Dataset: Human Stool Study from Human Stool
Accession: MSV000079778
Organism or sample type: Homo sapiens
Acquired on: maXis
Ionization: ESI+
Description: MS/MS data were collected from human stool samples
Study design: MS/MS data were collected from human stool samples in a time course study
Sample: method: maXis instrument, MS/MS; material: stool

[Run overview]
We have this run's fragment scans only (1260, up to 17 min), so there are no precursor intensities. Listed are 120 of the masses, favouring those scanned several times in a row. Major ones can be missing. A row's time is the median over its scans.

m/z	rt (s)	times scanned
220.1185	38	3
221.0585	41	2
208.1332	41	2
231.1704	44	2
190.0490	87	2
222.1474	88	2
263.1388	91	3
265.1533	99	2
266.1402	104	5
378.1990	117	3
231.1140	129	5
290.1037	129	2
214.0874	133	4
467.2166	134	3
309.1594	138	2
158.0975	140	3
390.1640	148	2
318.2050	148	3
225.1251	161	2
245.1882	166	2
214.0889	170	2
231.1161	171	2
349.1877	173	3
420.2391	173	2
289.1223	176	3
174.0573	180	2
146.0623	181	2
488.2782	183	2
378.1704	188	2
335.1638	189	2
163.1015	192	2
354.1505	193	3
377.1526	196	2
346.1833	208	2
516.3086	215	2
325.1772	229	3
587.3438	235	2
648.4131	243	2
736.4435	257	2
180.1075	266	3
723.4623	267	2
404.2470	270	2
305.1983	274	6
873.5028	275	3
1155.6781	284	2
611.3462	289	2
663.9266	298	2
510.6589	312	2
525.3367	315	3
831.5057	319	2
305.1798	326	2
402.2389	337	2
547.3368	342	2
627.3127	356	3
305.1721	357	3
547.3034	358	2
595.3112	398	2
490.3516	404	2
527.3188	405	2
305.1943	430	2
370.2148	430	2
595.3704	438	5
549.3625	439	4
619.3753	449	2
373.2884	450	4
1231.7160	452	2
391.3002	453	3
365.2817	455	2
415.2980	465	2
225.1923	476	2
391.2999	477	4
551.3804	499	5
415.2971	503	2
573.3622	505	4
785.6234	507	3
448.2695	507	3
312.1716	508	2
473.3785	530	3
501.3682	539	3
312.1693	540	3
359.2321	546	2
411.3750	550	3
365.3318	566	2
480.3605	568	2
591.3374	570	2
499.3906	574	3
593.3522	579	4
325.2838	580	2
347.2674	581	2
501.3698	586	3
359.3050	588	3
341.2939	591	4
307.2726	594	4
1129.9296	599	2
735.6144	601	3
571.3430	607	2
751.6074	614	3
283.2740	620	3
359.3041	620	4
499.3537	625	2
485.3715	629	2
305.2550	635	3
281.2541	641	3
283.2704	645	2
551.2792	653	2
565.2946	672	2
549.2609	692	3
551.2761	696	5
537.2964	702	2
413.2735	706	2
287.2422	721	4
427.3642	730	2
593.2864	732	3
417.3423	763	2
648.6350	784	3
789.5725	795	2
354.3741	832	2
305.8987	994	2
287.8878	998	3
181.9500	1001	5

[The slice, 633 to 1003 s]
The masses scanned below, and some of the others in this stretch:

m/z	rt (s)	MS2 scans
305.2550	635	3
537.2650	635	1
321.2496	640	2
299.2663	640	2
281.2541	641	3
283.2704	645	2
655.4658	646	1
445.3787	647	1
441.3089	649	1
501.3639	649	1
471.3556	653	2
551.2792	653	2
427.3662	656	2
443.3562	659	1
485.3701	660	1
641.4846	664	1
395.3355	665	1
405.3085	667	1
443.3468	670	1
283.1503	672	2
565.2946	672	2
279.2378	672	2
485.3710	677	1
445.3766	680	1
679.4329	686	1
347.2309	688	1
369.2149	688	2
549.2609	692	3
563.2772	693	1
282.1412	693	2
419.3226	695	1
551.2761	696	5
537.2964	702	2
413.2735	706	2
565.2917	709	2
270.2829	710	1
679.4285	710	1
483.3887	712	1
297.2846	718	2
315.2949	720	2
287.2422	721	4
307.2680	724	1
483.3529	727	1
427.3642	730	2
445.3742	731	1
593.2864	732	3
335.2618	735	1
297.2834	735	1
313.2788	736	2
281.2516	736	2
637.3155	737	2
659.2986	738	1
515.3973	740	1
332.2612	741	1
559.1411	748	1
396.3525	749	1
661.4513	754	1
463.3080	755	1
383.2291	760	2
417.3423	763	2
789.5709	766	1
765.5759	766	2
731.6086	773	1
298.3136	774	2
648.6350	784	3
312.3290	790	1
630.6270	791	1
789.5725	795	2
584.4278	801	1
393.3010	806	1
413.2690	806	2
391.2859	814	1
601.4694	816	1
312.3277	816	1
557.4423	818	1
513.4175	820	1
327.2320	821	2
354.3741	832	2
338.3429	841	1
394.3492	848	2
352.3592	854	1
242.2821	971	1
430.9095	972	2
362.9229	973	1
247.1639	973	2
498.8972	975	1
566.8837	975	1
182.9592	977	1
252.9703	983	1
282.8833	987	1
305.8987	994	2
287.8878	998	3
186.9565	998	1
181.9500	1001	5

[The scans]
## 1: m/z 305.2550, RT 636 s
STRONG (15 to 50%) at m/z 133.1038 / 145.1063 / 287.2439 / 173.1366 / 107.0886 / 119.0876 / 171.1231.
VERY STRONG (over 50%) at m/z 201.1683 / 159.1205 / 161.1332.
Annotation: Losses from the precursor: H2O to 287.2439.

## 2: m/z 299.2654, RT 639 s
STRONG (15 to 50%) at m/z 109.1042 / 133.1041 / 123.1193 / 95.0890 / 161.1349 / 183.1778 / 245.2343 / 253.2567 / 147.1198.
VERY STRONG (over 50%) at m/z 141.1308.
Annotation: Losses from the precursor: 3 H2O to 245.2343.

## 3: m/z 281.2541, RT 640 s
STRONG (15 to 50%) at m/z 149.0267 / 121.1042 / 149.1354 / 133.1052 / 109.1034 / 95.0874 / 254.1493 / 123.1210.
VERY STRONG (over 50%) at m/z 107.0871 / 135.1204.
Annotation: Unknown.

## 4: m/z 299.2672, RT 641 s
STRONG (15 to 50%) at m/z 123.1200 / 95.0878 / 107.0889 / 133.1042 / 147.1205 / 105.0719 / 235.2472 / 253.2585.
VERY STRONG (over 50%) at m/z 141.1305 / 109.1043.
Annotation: Not annotated.

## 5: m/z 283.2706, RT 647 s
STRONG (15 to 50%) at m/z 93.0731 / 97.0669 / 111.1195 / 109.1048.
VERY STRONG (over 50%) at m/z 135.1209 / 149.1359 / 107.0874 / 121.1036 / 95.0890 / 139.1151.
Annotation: Not annotated.

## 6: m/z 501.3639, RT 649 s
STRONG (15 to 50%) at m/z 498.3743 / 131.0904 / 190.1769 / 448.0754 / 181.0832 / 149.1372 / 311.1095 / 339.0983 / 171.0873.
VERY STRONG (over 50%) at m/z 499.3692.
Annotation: No annotation.

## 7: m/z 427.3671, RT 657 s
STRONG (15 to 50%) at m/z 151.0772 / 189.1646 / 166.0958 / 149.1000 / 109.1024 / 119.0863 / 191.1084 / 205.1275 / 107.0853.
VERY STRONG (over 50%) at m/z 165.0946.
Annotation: Small ions: 109.1024 C8H13+.

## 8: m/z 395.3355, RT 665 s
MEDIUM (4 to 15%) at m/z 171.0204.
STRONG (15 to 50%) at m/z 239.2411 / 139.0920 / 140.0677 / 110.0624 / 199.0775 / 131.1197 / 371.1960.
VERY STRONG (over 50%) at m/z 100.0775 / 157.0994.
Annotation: Small ions: 131.1197 C6H15N2O+, 100.0775 C5H10NO+.

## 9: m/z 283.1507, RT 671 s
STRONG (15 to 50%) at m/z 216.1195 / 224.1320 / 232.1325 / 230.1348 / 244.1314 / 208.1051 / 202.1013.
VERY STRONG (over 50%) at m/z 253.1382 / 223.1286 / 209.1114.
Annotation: Losses from the precursor: CH2O to 253.1382, C2H4O2 to 223.1286.

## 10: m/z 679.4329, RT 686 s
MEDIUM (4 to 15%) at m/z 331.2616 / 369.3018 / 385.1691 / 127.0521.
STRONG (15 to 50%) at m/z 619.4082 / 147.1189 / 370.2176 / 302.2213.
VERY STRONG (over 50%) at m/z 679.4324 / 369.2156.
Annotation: Losses from the precursor: C2H4O2 to 619.4082.

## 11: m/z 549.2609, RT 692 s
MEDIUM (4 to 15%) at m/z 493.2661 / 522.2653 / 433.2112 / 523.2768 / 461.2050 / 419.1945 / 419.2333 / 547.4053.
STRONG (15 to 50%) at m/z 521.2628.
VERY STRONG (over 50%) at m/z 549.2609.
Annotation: Losses from the precursor: CO to 521.2628.

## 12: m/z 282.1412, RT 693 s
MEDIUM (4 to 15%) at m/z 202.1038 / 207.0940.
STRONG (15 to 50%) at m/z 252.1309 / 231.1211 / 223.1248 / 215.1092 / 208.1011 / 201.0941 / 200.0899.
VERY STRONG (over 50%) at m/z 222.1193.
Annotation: Losses from the precursor: CH2O to 252.1309, C2H4O2 to 222.1193.

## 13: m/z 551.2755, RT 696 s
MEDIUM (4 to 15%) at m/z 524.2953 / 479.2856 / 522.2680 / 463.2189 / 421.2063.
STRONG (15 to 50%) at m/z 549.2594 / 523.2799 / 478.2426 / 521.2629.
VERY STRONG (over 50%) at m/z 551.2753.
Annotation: Losses from the precursor: CO to 523.2799, CH2O to 521.2629. Candidate ion formulas, none certain: C31H39N2O7+, score 0.28.

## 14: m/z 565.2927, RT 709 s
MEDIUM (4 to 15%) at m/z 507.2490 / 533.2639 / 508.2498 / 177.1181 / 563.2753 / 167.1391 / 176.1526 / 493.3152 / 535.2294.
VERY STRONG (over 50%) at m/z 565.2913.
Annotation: Losses from the precursor: CH4O to 533.2639.

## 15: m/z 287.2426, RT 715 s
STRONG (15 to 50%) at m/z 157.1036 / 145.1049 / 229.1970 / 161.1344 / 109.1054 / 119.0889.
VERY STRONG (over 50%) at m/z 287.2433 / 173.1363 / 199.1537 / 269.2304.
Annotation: Losses from the precursor: H2O to 269.2304.

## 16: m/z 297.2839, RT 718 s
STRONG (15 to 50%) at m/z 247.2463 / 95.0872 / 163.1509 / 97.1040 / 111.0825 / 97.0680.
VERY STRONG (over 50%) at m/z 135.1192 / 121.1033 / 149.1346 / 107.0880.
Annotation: Small ions: 95.0872 C7H11+.

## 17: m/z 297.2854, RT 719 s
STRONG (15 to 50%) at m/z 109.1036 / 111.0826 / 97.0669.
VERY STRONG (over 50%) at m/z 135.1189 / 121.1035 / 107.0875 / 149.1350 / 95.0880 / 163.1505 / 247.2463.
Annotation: Not annotated.

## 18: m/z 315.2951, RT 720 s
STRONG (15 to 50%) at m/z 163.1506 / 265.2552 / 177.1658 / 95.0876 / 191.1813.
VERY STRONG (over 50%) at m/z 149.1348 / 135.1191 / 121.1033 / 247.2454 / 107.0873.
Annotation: Small ions: 107.0873 C8H11+.

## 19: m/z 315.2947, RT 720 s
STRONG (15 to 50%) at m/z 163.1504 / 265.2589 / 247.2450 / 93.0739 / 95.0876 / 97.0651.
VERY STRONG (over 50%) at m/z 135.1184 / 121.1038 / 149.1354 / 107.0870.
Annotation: Small ions: 107.0870 C8H11+.

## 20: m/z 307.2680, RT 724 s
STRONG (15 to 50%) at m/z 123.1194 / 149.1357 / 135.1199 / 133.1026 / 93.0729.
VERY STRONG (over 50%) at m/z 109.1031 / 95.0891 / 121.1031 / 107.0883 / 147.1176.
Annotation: Small ions: 121.1031 C9H13+, 109.1031 C8H13+.

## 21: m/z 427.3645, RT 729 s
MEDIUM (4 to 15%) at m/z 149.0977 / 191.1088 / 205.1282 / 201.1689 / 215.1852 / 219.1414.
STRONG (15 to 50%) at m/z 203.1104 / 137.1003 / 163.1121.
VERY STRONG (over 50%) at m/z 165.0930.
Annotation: Candidate ion formulas, none certain: C23H47N4O3+, score 0.17.

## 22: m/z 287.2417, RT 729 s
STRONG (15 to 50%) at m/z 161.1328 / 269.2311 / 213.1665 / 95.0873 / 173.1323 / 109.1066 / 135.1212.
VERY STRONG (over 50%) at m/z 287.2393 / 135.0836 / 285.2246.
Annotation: Losses from the precursor: H2O to 269.2311. Small ions: 95.0873 C7H11+.

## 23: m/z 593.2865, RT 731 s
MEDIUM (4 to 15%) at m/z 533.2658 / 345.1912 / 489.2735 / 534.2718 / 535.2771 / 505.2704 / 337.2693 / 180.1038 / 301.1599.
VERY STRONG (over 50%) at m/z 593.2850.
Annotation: Losses from the precursor: C2H4O2 to 533.2658.

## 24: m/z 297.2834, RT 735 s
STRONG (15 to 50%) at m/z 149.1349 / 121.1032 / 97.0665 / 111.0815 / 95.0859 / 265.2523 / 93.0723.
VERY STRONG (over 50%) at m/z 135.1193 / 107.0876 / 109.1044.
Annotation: Small ions: 97.0665 C6H9O+.

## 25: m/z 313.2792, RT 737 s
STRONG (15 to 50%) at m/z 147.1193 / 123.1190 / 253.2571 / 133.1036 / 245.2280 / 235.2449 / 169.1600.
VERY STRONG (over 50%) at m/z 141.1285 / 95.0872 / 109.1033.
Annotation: Losses from the precursor: C2H4O2 to 253.2571. Small ions: 95.0872 C7H11+.

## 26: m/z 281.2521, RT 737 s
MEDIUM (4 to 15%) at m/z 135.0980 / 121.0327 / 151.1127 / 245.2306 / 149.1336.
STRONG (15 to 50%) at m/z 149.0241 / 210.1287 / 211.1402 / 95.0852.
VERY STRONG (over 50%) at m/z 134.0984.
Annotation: Losses from the precursor: 2 H2O to 245.2306.

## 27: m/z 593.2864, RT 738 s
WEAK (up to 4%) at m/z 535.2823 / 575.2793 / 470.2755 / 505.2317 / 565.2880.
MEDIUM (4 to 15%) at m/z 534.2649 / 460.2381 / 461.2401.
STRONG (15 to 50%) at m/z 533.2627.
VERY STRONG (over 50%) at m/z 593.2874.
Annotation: Losses from the precursor: H2O to 575.2793, CO to 565.2880, C2H4O2 to 533.2627, C5H8O4 to 461.2401. Candidate ion formulas, none certain: C33H41N2O8+, score 0.23.

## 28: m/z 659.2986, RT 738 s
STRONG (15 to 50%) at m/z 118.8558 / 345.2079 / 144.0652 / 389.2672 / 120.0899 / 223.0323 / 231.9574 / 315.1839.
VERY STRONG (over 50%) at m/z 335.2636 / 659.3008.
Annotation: No annotation.

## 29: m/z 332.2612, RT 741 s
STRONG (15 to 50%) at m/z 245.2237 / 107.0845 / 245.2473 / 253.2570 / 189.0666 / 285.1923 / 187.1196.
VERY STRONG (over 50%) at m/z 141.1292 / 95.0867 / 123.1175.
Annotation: Best ion formula, uncertain: C21H34NO2+. This scan alone may not settle the call.

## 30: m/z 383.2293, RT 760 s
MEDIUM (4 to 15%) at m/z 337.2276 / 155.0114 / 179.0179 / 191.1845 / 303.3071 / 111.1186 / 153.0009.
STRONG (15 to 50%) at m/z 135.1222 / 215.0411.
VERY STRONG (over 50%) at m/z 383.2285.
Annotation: Small ions: 111.1186 C8H15+.

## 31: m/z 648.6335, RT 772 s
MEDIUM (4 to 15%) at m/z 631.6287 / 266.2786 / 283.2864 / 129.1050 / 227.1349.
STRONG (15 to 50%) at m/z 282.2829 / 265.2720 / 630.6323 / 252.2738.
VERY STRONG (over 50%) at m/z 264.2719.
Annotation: Best ion formula, uncertain: C42H82NO3+. Some main peaks are unassigned, so the spectrum may be mixed.

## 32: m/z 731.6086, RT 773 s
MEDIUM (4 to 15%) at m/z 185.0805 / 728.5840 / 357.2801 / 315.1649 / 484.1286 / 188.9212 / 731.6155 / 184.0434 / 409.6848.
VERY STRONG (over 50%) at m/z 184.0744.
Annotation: Lipid: SM 36:1;O2 (C41H83N2O6P, [M+H]+).
Assigned peaks: 357.2801 = C24H37O2+

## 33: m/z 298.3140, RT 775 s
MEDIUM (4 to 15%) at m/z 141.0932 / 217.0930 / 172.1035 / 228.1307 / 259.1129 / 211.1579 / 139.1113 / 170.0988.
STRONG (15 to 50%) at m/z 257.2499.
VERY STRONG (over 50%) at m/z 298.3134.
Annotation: Best ion formula, uncertain: C19H40NO+. This scan alone may not settle the call.

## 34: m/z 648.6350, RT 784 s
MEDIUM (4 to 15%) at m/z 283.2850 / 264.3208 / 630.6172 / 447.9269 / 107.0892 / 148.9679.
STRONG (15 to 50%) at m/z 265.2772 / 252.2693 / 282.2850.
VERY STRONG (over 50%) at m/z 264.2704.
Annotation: A weak lead: Cer 42:2;O2, C42H81NO3, [M+H]+. This scan alone may not settle the call.
Assigned peaks: 630.6172 = C42H80NO2+ (loss of H2O); 264.2704 = C18H34N+; 252.2693 = C17H34N+

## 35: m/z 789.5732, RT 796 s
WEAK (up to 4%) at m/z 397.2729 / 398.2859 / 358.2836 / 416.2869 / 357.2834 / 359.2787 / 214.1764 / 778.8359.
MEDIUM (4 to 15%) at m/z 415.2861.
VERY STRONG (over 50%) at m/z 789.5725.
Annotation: Best ion formula, uncertain: C48H78NaO7+. This scan alone may not settle the call.

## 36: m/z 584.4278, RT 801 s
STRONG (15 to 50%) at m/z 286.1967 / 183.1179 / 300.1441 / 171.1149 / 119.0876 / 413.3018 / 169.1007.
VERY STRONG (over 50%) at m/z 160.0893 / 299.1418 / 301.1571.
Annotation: No annotation.

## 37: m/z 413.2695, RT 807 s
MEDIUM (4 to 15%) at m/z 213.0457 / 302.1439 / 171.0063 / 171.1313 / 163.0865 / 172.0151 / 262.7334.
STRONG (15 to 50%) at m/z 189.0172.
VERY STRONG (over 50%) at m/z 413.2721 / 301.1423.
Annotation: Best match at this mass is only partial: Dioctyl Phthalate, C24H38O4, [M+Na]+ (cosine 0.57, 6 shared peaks).

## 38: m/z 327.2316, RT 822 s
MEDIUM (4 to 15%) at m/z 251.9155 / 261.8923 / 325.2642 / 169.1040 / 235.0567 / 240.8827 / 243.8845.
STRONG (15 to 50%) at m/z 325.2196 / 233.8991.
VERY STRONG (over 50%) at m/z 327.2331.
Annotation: Best ion formula, uncertain: C22H31O2+.

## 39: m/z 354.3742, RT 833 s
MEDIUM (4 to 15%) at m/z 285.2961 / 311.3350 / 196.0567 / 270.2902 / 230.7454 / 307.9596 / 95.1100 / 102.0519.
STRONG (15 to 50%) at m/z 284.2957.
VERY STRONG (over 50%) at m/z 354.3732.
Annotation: The ion is C23H48NO+. This scan alone may not settle the call.

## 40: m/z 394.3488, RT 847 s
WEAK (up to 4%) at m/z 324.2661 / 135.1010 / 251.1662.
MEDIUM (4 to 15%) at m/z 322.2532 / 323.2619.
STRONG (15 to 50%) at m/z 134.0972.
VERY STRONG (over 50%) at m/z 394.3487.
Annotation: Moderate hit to DODPA, CC(C)(C)CC(C)(C)c1ccc(Nc2ccc(C(C)(C)CC(C)(C)C)cc2)cc1; C28H43N as [M+H]+. The formula is firmer than the structure.
Assigned peaks: 394.3487 = precursor; 322.2532 = C23H32N+ (loss of C5H12); 134.0972 = C9H12N+

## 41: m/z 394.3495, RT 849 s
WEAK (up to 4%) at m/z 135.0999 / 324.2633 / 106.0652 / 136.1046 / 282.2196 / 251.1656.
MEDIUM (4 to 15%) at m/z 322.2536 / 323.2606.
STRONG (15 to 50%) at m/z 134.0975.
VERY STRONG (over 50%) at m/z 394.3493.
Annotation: Likely DODPA, CC(C)(C)CC(C)(C)c1ccc(Nc2ccc(C(C)(C)CC(C)(C)C)cc2)cc1 (C28H43N, [M+H]+). Class: Benzene and substituted derivatives.
Chance of each structure for C28H43N [M+H]+: DODPA, CC(C)(C)CC(C)(C)c1ccc(Nc2ccc(C(C)(C)CC(C)(C)C)cc2)cc1 0.70; CCCCCC(C)(C)c1ccc(Nc2ccc(C(C)(C)CCCCC)cc2)cc1 0.12; CCC(C)(C)C(C)(C)c1ccc(Nc2ccc(C(C)(C)C(C)(C)CC)cc2)cc1 0.04; none of these 0.14
Assigned peaks: 394.3493 = precursor; 322.2536 = C23H32N+ (piece *C(C)(C)c1ccc(Nc2ccc(C(C)(C)CC(C)(C)C)cc2)cc1); 134.0975 = C9H12N+; 106.0652 = C7H8N+

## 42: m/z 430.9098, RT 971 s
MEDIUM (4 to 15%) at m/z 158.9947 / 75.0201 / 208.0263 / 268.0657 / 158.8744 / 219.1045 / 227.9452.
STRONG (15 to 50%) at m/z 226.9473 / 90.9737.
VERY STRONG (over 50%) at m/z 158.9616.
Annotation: Reads as salt cluster ion. This scan alone may not settle the call.

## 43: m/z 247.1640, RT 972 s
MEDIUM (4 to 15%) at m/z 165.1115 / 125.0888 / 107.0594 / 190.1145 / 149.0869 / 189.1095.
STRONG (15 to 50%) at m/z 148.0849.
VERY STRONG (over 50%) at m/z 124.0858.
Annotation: Best ion formula, uncertain: C12H19N6+. This scan alone may not settle the call.
Assigned peaks: 124.0858 = C6H10N3+ (loss of C6H9N3); 107.0594 = C6H7N2+ (loss of C6H12N4)

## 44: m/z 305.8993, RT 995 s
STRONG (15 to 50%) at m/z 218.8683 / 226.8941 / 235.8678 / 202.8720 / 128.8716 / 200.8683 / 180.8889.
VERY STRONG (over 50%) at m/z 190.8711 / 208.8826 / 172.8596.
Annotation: Reads as inorganic or metal-containing ion. This scan alone may not settle the call.

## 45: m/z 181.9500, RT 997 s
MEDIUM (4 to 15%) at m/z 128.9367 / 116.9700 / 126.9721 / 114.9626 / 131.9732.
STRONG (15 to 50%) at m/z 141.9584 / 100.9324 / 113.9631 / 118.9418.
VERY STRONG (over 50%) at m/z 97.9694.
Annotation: Reads as inorganic or metal-containing ion.

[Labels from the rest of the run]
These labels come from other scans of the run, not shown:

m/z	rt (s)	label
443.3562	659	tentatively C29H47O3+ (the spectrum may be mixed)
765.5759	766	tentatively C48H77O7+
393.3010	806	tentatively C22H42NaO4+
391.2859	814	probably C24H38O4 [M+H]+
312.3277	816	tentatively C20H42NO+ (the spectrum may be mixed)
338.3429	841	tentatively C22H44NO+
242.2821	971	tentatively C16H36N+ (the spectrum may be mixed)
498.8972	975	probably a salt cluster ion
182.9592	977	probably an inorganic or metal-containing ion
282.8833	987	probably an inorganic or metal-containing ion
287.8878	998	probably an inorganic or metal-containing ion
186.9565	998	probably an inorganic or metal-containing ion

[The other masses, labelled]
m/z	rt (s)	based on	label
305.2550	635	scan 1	unassigned
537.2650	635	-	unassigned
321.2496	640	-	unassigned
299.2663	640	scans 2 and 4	unassigned
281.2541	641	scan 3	unassigned
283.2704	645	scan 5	unassigned
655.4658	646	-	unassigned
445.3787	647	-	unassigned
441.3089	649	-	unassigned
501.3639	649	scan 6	unassigned
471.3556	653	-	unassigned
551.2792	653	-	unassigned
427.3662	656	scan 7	unassigned
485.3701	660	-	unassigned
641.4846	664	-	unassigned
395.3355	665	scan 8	unassigned
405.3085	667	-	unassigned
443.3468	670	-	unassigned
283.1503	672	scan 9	unassigned
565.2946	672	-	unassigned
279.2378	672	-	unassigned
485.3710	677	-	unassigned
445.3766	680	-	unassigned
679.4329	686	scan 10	unassigned
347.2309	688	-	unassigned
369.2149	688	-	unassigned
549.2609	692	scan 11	unassigned
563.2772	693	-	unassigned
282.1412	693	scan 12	unassigned
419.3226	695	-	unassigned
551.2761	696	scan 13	unassigned
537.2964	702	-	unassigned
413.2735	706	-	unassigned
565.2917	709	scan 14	unassigned
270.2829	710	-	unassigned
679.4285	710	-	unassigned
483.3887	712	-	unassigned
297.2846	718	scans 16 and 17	unassigned
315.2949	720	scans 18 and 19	unassigned
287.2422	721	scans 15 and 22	unassigned
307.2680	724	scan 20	unassigned
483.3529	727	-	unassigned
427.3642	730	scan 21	unassigned
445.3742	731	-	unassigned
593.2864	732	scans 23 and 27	unassigned
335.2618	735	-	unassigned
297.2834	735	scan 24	unassigned
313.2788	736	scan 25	unassigned
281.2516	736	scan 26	unassigned
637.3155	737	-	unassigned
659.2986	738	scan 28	unassigned
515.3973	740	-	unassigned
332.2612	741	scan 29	tentatively C21H34NO2+
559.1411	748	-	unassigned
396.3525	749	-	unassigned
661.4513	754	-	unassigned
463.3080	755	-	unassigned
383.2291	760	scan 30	unassigned
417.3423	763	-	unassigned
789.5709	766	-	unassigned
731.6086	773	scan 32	SM 36:1;O2, C41H83N2O6P [M+H]+
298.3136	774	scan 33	tentatively C19H40NO+
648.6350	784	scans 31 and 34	tentatively Cer 42:2;O2, C42H81NO3 [M+H]+
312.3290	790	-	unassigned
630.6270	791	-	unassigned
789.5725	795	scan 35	tentatively C48H78NaO7+
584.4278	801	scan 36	unassigned
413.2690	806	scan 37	unassigned
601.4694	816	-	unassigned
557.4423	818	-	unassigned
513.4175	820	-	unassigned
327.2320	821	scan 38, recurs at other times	tentatively C22H31O2+ (perhaps background, or a peak's tail)
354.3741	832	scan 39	probably C23H48NO+
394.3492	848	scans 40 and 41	likely DODPA, C28H43N [M+H]+, usually a lab contaminant
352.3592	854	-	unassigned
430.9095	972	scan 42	probably a salt cluster ion
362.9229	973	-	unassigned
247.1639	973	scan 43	tentatively C12H19N6+
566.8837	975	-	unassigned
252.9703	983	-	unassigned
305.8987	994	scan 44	probably an inorganic or metal-containing ion
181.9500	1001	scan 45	probably an inorganic or metal-containing ion